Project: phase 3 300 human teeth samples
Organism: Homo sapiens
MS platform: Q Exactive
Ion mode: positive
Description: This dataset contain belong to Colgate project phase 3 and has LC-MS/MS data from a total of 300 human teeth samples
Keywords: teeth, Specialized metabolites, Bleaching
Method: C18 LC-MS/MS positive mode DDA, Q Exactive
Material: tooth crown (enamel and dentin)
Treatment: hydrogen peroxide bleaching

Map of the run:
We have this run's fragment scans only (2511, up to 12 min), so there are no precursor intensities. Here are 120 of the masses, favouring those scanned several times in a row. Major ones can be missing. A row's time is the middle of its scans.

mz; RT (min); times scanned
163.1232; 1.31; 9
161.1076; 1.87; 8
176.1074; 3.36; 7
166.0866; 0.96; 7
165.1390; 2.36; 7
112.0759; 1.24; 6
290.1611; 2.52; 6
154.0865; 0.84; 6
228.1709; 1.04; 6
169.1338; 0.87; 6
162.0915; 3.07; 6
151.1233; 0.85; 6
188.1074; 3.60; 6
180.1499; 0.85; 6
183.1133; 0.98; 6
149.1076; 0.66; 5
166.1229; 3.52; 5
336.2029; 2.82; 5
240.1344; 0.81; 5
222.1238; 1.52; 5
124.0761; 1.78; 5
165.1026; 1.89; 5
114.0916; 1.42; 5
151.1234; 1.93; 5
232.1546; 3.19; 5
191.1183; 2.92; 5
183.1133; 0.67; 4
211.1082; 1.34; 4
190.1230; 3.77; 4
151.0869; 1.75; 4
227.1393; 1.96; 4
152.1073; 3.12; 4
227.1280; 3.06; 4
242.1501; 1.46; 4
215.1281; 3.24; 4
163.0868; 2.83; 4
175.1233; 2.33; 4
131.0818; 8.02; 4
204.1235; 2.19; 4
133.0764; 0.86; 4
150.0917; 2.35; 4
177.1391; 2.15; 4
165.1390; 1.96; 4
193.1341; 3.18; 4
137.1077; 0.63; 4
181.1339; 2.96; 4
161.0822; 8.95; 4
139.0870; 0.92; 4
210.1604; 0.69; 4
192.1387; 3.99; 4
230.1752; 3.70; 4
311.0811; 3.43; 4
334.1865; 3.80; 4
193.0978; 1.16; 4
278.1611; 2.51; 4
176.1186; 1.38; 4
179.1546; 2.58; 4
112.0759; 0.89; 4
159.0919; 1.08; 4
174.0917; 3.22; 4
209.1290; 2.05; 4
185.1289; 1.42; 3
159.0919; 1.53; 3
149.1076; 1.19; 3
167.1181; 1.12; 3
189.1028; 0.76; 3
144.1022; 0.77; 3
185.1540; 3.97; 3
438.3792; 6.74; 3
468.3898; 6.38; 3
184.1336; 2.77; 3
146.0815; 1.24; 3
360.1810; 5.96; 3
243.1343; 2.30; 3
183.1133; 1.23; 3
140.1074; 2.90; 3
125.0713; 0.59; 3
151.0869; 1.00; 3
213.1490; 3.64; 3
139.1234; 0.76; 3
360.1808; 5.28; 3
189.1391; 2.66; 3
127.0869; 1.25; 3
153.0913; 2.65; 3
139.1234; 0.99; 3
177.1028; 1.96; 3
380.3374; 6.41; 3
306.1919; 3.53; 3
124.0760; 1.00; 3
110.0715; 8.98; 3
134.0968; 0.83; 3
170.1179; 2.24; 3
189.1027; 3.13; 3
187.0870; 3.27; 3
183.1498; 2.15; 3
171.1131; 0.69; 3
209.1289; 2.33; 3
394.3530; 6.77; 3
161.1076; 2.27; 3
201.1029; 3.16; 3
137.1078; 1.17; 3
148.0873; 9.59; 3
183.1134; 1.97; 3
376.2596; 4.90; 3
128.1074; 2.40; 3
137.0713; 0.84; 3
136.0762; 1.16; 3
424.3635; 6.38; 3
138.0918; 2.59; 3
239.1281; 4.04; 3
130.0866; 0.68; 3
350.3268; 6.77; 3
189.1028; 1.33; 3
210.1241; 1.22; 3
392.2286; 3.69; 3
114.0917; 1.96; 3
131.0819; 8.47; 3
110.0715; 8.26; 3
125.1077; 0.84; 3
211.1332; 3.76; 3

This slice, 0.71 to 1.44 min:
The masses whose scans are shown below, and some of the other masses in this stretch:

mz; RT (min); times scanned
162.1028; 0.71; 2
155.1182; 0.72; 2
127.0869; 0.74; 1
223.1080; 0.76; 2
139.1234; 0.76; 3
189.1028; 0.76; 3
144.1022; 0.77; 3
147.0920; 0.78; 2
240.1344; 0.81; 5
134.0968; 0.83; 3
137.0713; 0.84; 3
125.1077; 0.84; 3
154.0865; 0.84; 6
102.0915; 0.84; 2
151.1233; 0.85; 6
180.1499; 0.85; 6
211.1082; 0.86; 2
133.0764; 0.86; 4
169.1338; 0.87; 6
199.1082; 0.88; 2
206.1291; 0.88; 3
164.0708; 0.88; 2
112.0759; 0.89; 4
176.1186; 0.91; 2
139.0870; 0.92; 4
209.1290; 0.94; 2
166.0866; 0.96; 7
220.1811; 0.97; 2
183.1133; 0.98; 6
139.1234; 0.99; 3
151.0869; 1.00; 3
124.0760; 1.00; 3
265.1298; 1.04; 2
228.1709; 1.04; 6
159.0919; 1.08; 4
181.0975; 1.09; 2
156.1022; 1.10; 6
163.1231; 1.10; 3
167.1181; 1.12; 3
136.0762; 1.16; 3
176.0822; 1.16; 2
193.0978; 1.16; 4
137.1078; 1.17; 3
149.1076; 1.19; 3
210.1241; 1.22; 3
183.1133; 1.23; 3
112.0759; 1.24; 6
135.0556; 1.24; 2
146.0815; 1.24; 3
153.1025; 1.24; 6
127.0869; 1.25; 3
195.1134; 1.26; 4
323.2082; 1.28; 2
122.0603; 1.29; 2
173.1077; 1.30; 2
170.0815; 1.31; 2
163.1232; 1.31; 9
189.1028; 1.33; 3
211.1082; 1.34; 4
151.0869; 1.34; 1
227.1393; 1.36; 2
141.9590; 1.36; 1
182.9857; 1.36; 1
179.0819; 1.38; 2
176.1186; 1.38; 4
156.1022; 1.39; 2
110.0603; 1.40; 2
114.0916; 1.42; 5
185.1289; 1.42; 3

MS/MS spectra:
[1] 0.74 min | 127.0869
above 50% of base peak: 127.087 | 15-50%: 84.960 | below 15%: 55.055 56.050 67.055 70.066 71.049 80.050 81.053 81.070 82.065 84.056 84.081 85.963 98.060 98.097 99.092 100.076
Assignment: C6H11N2O+; most likely C6H10N2O as [M+H]+. No structure assigned.

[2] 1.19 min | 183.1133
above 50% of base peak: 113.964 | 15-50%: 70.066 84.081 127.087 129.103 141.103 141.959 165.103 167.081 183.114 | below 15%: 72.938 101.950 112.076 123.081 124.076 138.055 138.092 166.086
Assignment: Ion formula C9H15N2O2+; adduct and structure open. This scan alone may not settle the call. Estimated probability 0.96.
Peaks:
- 70.066: C4H8N+ (loss of C5H7NO2)
- 84.081: C5H10N+ (loss of C4H5NO2)
- 112.076: C6H10NO+ (loss of C3H5NO)
- 123.081: C8H11O+ (loss of CH4N2O)
- 124.076: C7H10NO+ (loss of C2H5NO)
- 127.087: C6H11N2O+ (loss of C3H4O)
- 129.103: C6H13N2O+ (loss of C3H2O)
- 138.055: C7H8NO2+ (loss of C2H7N)
- 138.092: C8H12NO+ (loss of CH3NO)
- 141.103: C7H13N2O+ (loss of C2H2O)
- 165.103: C9H13N2O+ (loss of H2O)
- 166.086: C9H12NO2+ (loss of NH3)
- 167.081: C8H11N2O2+ (loss of CH4)
- 183.114: C9H15N2O2+ precursor

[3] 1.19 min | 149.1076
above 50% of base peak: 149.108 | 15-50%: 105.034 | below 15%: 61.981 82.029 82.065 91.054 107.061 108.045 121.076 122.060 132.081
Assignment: Ion formula probably C9H13N2+.

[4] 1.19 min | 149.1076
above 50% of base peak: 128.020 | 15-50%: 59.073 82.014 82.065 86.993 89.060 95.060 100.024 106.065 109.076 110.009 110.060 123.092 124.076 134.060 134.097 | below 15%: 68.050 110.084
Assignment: Ion formula probably C9H13N2+. This scan alone may not settle the call. Much of the strong signal is not assigned to this ion.

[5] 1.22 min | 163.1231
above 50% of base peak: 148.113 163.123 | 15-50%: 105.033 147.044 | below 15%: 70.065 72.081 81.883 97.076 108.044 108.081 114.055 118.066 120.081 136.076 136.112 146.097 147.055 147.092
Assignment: Ion formula C10H15N2+; adduct and structure open.

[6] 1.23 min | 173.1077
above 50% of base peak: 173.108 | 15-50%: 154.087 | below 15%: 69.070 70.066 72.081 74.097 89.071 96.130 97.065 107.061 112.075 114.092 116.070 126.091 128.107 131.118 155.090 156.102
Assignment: Fragments with one fitting formula: 107.061 C6H7N2+, 69.070 C5H9+.

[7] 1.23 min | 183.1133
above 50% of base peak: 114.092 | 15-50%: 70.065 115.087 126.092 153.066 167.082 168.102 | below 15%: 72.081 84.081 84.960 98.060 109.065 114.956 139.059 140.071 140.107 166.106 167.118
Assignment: Ion formula probably C9H15N2O2+. Estimated probability 0.65.
Peaks:
- 70.065: C4H8N+ (loss of C5H7NO2)
- 72.081: C4H10N+ (loss of C5H5NO2)
- 84.081: C5H10N+ (loss of C4H5NO2)
- 98.060: C5H8NO+ (loss of C4H7NO)
- 109.065: C7H9O+ (loss of C2H6N2O)
- 114.092: C6H12NO+ (loss of C3H3NO)
- 115.087: C5H11N2O+ (loss of C4H4O)
- 126.092: C7H12NO+ (loss of C2H3NO)
- 140.071: C7H10NO2+ (loss of C2H5N)
- 140.107: C8H14NO+ (loss of HNCO)
- 153.066: C7H9N2O2+ (loss of C2H6)
- 167.082: C8H11N2O2+ (loss of CH4)

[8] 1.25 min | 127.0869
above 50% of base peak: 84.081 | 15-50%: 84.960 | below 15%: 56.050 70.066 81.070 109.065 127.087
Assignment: C6H11N2O+; most likely C6H10N2O as [M+H]+. No structure assigned. Estimated probability 0.82.
Peaks:
- 84.081: C5H10N+ (loss of HNCO)
- 127.087: C6H11N2O+ precursor

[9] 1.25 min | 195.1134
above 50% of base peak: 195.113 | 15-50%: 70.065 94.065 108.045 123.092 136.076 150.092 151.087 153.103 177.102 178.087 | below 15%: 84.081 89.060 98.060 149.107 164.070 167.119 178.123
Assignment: C10H15N2O2+; most likely C10H14N2O2 as [M+H]+. No structure assigned. Estimated probability 0.81.
Peaks:
- 70.065: C4H8N+ (loss of C6H7NO2)
- 84.081: C5H10N+ (loss of C5H5NO2)
- 94.065: C6H8N+ (loss of C4H7NO2)
- 98.060: C5H8NO+ (loss of C5H7NO)
- 108.045: C6H6NO+ (loss of C4H9NO)
- 123.092: C7H11N2+ (loss of C3H4O2)
- 136.076: C8H10NO+ (loss of C2H5NO)
- 149.107: C9H13N2+ (loss of CH2O2)
- 150.092: C9H12NO+ (loss of CH3NO)
- 151.087: C8H11N2O+ (loss of C2H4O)
- 153.103: C8H13N2O+ (loss of C2H2O)
- 164.070: C9H10NO2+ (loss of CH5N)
- 167.119: C9H15N2O+ (loss of CO)
- 177.102: C10H13N2O+ (loss of H2O)
- 178.087: C10H12NO2+ (loss of NH3)
- 195.113: C10H15N2O2+ precursor
Chance of each structure for C10H14N2O2 [M+H]+:
- Laccarin, CC(O)=C1C(O)=NC2C1=NCCC2C: 9%
- O=C1C2CCCN2C(=O)C2CCCN12: 9%
- none of these: 82%

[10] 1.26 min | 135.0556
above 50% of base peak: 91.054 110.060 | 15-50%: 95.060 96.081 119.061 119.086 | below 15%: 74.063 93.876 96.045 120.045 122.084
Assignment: Ion formula C7H7N2O+; adduct and structure open. This scan alone may not settle the call. Much of the strong signal is not assigned to this ion.

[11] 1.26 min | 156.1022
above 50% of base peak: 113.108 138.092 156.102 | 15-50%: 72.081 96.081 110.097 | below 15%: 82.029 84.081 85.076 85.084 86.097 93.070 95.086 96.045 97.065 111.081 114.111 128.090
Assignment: C8H14NO2+; most likely C8H13NO2 as [M+H]+. No structure assigned. Estimated probability 0.86.
Peaks:
- 72.081: C4H10N+ (loss of C4H4O2)
- 82.029: C4H4NO+ (loss of C4H10O)
- 84.081: C5H10N+ (loss of C3H4O2)
- 86.097: C5H12N+ (loss of C3H2O2)
- 93.070: C7H9+ (loss of CH5NO2)
- 95.086: C7H11+ (loss of CH3NO2)
- 96.045: C5H6NO+ (loss of C3H8O)
- 96.081: C6H10N+ (loss of C2H4O2)
- 97.065: C6H9O+ (loss of C2H5NO)
- 110.097: C7H12N+ (loss of CH2O2)
- 111.081: C7H11O+ (loss of CH3NO)
- 138.092: C8H12NO+ (loss of H2O)
- 156.102: C8H14NO2+ precursor

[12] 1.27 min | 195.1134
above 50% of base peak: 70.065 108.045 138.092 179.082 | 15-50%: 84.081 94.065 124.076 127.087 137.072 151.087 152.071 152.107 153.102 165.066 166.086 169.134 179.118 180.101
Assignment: C10H15N2O2+; most likely C10H14N2O2 as [M+H]+. No structure assigned. This scan alone may not settle the call. Estimated probability 0.76.
Peaks:
- 70.065: C4H8N+ (loss of C6H7NO2)
- 84.081: C5H10N+ (loss of C5H5NO2)
- 94.065: C6H8N+ (loss of C4H7NO2)
- 108.045: C6H6NO+ (loss of C4H9NO)
- 124.076: C7H10NO+ (loss of C3H5NO)
- 127.087: C6H11N2O+ (loss of C4H4O)
- 137.072: C7H9N2O+ (loss of C3H6O)
- 138.092: C8H12NO+ (loss of C2H3NO)
- 151.087: C8H11N2O+ (loss of C2H4O)
- 152.071: C8H10NO2+ (loss of C2H5N)
- 152.107: C9H14NO+ (loss of HNCO)
- 153.102: C8H13N2O+ (loss of C2H2O)
- 165.066: C8H9N2O2+ (loss of C2H6)
- 166.086: C9H12NO2+ (loss of CH3N)
- 179.082: C9H11N2O2+ (loss of CH4)
Chance of each structure for C10H14N2O2 [M+H]+:
- Laccarin, CC(O)=C1C(O)=NC2C1=NCCC2C: 8%
- O=C1C2CCCN2C(=O)C2CCCN12: 7%
- none of these: 85%

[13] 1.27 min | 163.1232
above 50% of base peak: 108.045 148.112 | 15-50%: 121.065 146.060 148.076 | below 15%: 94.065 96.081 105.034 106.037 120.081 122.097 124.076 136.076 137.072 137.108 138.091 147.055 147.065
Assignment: Ion formula probably C10H15N2+. Much of the strong signal is not assigned to this ion.

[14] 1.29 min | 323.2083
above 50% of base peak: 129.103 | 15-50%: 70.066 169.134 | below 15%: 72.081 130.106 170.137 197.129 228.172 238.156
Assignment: Ion formula probably C16H27N4O3+. Estimated probability 0.55.
Peaks:
- 70.066: C4H8N+
- 72.081: C4H10N+
- 129.103: C6H13N2O+ (loss of C10H14N2O2)
- 169.134: C9H17N2O+ (loss of C7H10N2O2)
- 197.129: C10H17N2O2+ (loss of C6H10N2O)
- 228.172: C11H22N3O2+ (loss of C5H5NO)
- 238.156: C12H20N3O2+ (loss of C4H7NO)

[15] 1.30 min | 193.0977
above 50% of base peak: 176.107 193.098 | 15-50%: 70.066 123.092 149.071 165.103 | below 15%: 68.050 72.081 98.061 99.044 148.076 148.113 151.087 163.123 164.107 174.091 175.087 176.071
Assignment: Ion formula probably C10H13N2O2+. This scan alone may not settle the call. Estimated probability 0.85.
Peaks:
- 68.050: C4H6N+ (loss of C6H7NO2)
- 70.066: C4H8N+ (loss of C6H5NO2)
- 72.081: C4H10N+ (loss of C6H3NO2)
- 98.061: C5H8NO+ (loss of C5H5NO)
- 99.044: C5H7O2+ (loss of C5H6N2)
- 123.092: C7H11N2+ (loss of C3H2O2)
- 148.076: C9H10NO+ (loss of CH3NO)
- 149.071: C8H9N2O+ (loss of C2H4O)
- 151.087: C8H11N2O+ (loss of C2H2O)
- 165.103: C9H13N2O+ (loss of CO)
- 175.087: C10H11N2O+ (loss of H2O)
- 176.071: C10H10NO2+ (loss of NH3)
- 193.098: C10H13N2O2+ precursor
Chance of each structure:
- O=C1C2CCCN2C(=O)C2=CCCN12 as [M+H]+ (in silico): 9%
- Pelopurin A, O=C1C2CCCN2C(=O)C2(O)CCCN12 as [M+H-H2O]+: 3%
- none of these: 88%

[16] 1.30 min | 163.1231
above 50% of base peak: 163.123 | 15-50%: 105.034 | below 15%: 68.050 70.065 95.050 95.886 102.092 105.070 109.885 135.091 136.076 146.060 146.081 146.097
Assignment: Ion formula probably C10H15N2+. This scan alone may not settle the call.

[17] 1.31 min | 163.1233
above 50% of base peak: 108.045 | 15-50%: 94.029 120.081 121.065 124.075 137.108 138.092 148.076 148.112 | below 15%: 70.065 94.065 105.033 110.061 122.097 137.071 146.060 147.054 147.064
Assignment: Ion formula C10H15N2+; adduct and structure open. This scan alone may not settle the call. Much of the strong signal is not assigned to this ion.

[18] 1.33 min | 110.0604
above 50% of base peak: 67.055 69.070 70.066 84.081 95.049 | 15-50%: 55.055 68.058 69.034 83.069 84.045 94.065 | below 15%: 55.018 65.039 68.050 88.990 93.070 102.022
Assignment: Ion formula C6H8NO+; adduct and structure open.

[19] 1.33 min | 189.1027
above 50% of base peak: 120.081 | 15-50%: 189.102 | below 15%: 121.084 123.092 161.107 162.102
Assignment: Ion formula C11H13N2O+; adduct and structure open. This scan alone may not settle the call. Estimated probability 0.98.
Peaks:
- 120.081: C8H10N+ (loss of C3H3NO)
- 189.102: C11H13N2O+ precursor

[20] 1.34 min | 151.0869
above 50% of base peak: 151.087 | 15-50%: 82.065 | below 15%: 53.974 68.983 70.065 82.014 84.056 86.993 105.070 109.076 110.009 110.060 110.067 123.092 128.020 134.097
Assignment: C8H11N2O+; most likely C8H10N2O as [M+H]+. No structure assigned. Estimated probability 0.72.
Peaks:
- 70.065: C4H8N+ (loss of C4H3NO)
- 82.065: C5H8N+ (loss of C3H3NO)
- 109.076: C6H9N2+ (loss of C2H2O)
- 110.060: C6H8NO+ (loss of C2H3N)
- 123.092: C7H11N2+ (loss of CO)
- 151.087: C8H11N2O+ precursor

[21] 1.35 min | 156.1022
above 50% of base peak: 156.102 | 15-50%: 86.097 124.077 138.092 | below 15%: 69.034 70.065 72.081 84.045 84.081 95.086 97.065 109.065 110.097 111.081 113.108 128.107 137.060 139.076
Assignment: C8H14NO2+; most likely C8H13NO2 as [M+H]+. No structure assigned. Estimated probability 0.86.
Peaks:
- 69.034: C4H5O+ (loss of C4H9NO)
- 70.065: C4H8N+ (loss of C4H6O2)
- 72.081: C4H10N+ (loss of C4H4O2)
- 84.045: C4H6NO+ (loss of C4H8O)
- 84.081: C5H10N+ (loss of C3H4O2)
- 86.097: C5H12N+ (loss of C3H2O2)
- 95.086: C7H11+ (loss of CH3NO2)
- 97.065: C6H9O+ (loss of C2H5NO)
- 109.065: C7H9O+ (loss of CH5NO)
- 110.097: C7H12N+ (loss of CH2O2)
- 111.081: C7H11O+ (loss of CH3NO)
- 124.077: C7H10NO+ (loss of CH4O)
- 128.107: C7H14NO+ (loss of CO)
- 138.092: C8H12NO+ (loss of H2O)
- 139.076: C8H11O2+ (loss of NH3)
- 156.102: C8H14NO2+ precursor

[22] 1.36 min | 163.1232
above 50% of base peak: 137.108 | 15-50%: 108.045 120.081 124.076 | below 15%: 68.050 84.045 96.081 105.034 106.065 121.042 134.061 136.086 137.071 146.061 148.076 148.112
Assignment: Ion formula C10H15N2+; adduct and structure open. This scan alone may not settle the call. Estimated probability 0.94.
Peaks:
- 68.050: C4H6N+ (loss of C6H9N)
- 96.081: C6H10N+ (loss of C4H5N)
- 106.065: C7H8N+ (loss of C3H7N)
- 120.081: C8H10N+ (loss of C2H5N)
- 137.108: C8H13N2+ (loss of C2H2)

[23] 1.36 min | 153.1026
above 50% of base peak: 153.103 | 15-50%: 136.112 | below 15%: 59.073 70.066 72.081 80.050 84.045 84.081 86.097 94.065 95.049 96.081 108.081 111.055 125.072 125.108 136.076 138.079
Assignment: C8H13N2O+; most likely C8H12N2O as [M+H]+. No structure assigned. Estimated probability 0.86.
Peaks:
- 70.066: C4H8N+ (loss of C4H5NO)
- 72.081: C4H10N+ (loss of C4H3NO)
- 80.050: C5H6N+ (loss of C3H7NO)
- 84.045: C4H6NO+ (loss of C4H7N)
- 84.081: C5H10N+ (loss of C3H3NO)
- 86.097: C5H12N+ (loss of C3HNO)
- 94.065: C6H8N+ (loss of C2H5NO)
- 95.049: C6H7O+ (loss of C2H6N2)
- 96.081: C6H10N+ (loss of C2H3NO)
- 108.081: C7H10N+ (loss of CH3NO)
- 111.055: C5H7N2O+ (loss of C3H6)
- 125.072: C6H9N2O+ (loss of C2H4)
- 125.108: C7H13N2+ (loss of CO)
- 136.076: C8H10NO+ (loss of NH3)
- 138.079: C7H10N2O+•
- 153.103: C8H13N2O+ precursor

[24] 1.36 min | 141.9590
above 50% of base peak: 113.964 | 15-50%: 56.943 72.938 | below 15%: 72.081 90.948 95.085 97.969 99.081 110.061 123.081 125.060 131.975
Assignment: Reads as iron adduct ion (FeC3H4NO2+). Estimated probability 0.97.

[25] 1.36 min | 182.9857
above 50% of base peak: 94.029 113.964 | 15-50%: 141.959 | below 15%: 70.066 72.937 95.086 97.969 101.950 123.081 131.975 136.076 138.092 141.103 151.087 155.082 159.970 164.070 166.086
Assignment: Reads as iron adduct ion (FeC5H7N2O2+). Estimated probability 0.70.

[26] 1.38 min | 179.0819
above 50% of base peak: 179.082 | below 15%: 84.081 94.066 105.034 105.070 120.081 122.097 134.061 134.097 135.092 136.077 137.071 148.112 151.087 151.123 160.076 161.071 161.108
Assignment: Ion formula probably C9H11N2O2+. Estimated probability 0.82.
Peaks:
- 94.066: C6H8N+ (loss of C3H3NO2)
- 105.034: C7H5O+ (loss of C2H6N2O)
- 105.070: C8H9+ (loss of CH2N2O2)
- 120.081: C8H10N+ (loss of CHNO2)
- 134.061: C8H8NO+ (loss of CH3NO)
- 135.092: C8H11N2+ (loss of CO2)
- 136.077: C8H10NO+ (loss of HNCO)
- 137.071: C7H9N2O+ (loss of C2H2O)
- 151.087: C8H11N2O+ (loss of CO)
- 161.071: C9H9N2O+ (loss of H2O)
- 179.082: C9H11N2O2+ precursor

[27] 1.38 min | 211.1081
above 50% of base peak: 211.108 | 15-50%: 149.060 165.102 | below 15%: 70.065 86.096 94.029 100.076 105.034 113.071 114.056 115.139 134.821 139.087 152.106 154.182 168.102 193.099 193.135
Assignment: C10H15N2O3+; most likely C10H14N2O3 as [M+H]+. No structure assigned. Estimated probability 0.74.
Peaks:
- 70.065: C4H8N+ (loss of C6H7NO3)
- 86.096: C5H12N+ (loss of C5H3NO3)
- 94.029: C5H4NO+ (loss of C5H11NO2)
- 100.076: C5H10NO+ (loss of C5H5NO2)
- 105.034: C7H5O+ (loss of C3H10N2O2)
- 113.071: C5H9N2O+ (loss of C5H6O2)
- 114.056: C5H8NO2+ (loss of C5H7NO)
- 139.087: C7H11N2O+ (loss of C3H4O2)
- 149.060: C9H9O2+ (loss of CH6N2O)
- 165.102: C9H13N2O+ (loss of CH2O2)
- 168.102: C9H14NO2+ (loss of HNCO)
- 211.108: C10H15N2O3+ precursor
Chance of each structure for C10H14N2O3 [M+H]+:
- Cyclic-Pro-hyp, O=C1C2CC(O)CN2C(=O)C2CCCN12: 4%
- 3-methyl-2-(1H-pyrrole-2-carbonylamino)butanoic acid, CC(C)C(NC(=O)c1ccc[nH]1)C(=O)O: 4%
- Pelopurin A, O=C1C2CCCN2C(=O)C2(O)CCCN12: 3%
- none of these: 89%

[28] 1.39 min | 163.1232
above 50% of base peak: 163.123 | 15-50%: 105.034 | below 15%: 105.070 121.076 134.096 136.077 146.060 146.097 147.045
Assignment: Ion formula probably C10H15N2+. May be an in-source fragment.

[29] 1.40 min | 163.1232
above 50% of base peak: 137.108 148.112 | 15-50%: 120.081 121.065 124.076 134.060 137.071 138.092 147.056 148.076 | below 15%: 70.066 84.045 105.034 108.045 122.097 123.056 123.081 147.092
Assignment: Ion formula C10H15N2+; adduct and structure open.

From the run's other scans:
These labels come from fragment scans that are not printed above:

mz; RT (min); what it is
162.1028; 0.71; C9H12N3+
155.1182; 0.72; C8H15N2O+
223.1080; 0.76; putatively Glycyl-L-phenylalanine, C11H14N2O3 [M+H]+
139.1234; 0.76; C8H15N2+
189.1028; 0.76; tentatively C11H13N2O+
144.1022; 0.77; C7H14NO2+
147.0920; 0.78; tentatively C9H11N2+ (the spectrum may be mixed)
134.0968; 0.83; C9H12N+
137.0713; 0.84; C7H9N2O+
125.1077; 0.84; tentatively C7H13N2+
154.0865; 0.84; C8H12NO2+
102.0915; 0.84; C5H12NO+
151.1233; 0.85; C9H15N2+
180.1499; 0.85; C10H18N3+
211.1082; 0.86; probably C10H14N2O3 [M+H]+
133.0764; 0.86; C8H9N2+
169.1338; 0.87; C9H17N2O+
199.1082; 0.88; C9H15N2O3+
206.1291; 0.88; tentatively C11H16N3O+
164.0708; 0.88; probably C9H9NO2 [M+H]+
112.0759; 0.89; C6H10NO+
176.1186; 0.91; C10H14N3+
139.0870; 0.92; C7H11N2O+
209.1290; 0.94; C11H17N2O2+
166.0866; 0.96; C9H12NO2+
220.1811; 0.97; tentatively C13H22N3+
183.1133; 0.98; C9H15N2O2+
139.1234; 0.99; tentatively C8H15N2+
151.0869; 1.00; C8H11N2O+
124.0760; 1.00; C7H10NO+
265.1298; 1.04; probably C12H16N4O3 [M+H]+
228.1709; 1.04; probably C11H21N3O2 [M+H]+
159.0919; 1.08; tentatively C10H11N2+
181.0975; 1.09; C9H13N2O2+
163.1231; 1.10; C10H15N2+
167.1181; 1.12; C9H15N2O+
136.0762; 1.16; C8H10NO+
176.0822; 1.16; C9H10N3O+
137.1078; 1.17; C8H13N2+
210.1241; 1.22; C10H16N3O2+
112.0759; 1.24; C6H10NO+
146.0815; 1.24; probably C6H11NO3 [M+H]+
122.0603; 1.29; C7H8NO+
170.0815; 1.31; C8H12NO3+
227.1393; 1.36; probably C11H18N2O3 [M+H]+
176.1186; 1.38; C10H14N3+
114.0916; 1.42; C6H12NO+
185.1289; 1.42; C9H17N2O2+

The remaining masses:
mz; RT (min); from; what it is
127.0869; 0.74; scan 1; probably C6H10N2O [M+H]+
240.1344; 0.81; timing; probably [M+NH4]+ of the molecule that gives 223.1080 (putatively Glycyl-L-phenylalanine)
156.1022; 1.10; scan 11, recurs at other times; probably C8H13NO2 [M+H]+ (perhaps background, or a peak's tail)
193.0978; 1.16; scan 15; tentatively C10H13N2O2+
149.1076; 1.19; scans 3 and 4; tentatively C9H13N2+
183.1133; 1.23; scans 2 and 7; probably C9H15N2O2+
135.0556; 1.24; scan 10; probably C7H7N2O+ (the spectrum may be mixed)
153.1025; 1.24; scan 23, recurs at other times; probably C8H12N2O [M+H]+ (perhaps background, or a peak's tail)
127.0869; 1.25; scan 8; probably C6H10N2O [M+H]+
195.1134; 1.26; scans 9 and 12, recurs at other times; probably C10H14N2O2 [M+H]+ (perhaps background, or a peak's tail)
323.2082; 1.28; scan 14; tentatively C16H27N4O3+
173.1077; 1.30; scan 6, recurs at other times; unlabelled (perhaps background, or a peak's tail)
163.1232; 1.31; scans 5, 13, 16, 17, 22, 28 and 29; probably C10H15N2+
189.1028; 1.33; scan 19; probably C11H13N2O+
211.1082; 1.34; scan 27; probably C10H14N2O3 [M+H]+
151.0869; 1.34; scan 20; probably C8H10N2O [M+H]+
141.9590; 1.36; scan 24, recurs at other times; probably an iron adduct ion (perhaps background, or a peak's tail)
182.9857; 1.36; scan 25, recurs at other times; probably an iron adduct ion (perhaps background, or a peak's tail)
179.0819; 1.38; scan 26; tentatively C9H11N2O2+
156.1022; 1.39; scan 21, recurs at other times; probably C8H13NO2 [M+H]+ (perhaps background, or a peak's tail)
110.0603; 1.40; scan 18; probably C6H8NO+

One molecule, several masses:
- At 0.76 min, 2 masses probably come from one molecule, putatively Glycyl-L-phenylalanine (C11H14N2O3): 223.1080 [M+H]+ and 240.1344 [M+NH4]+.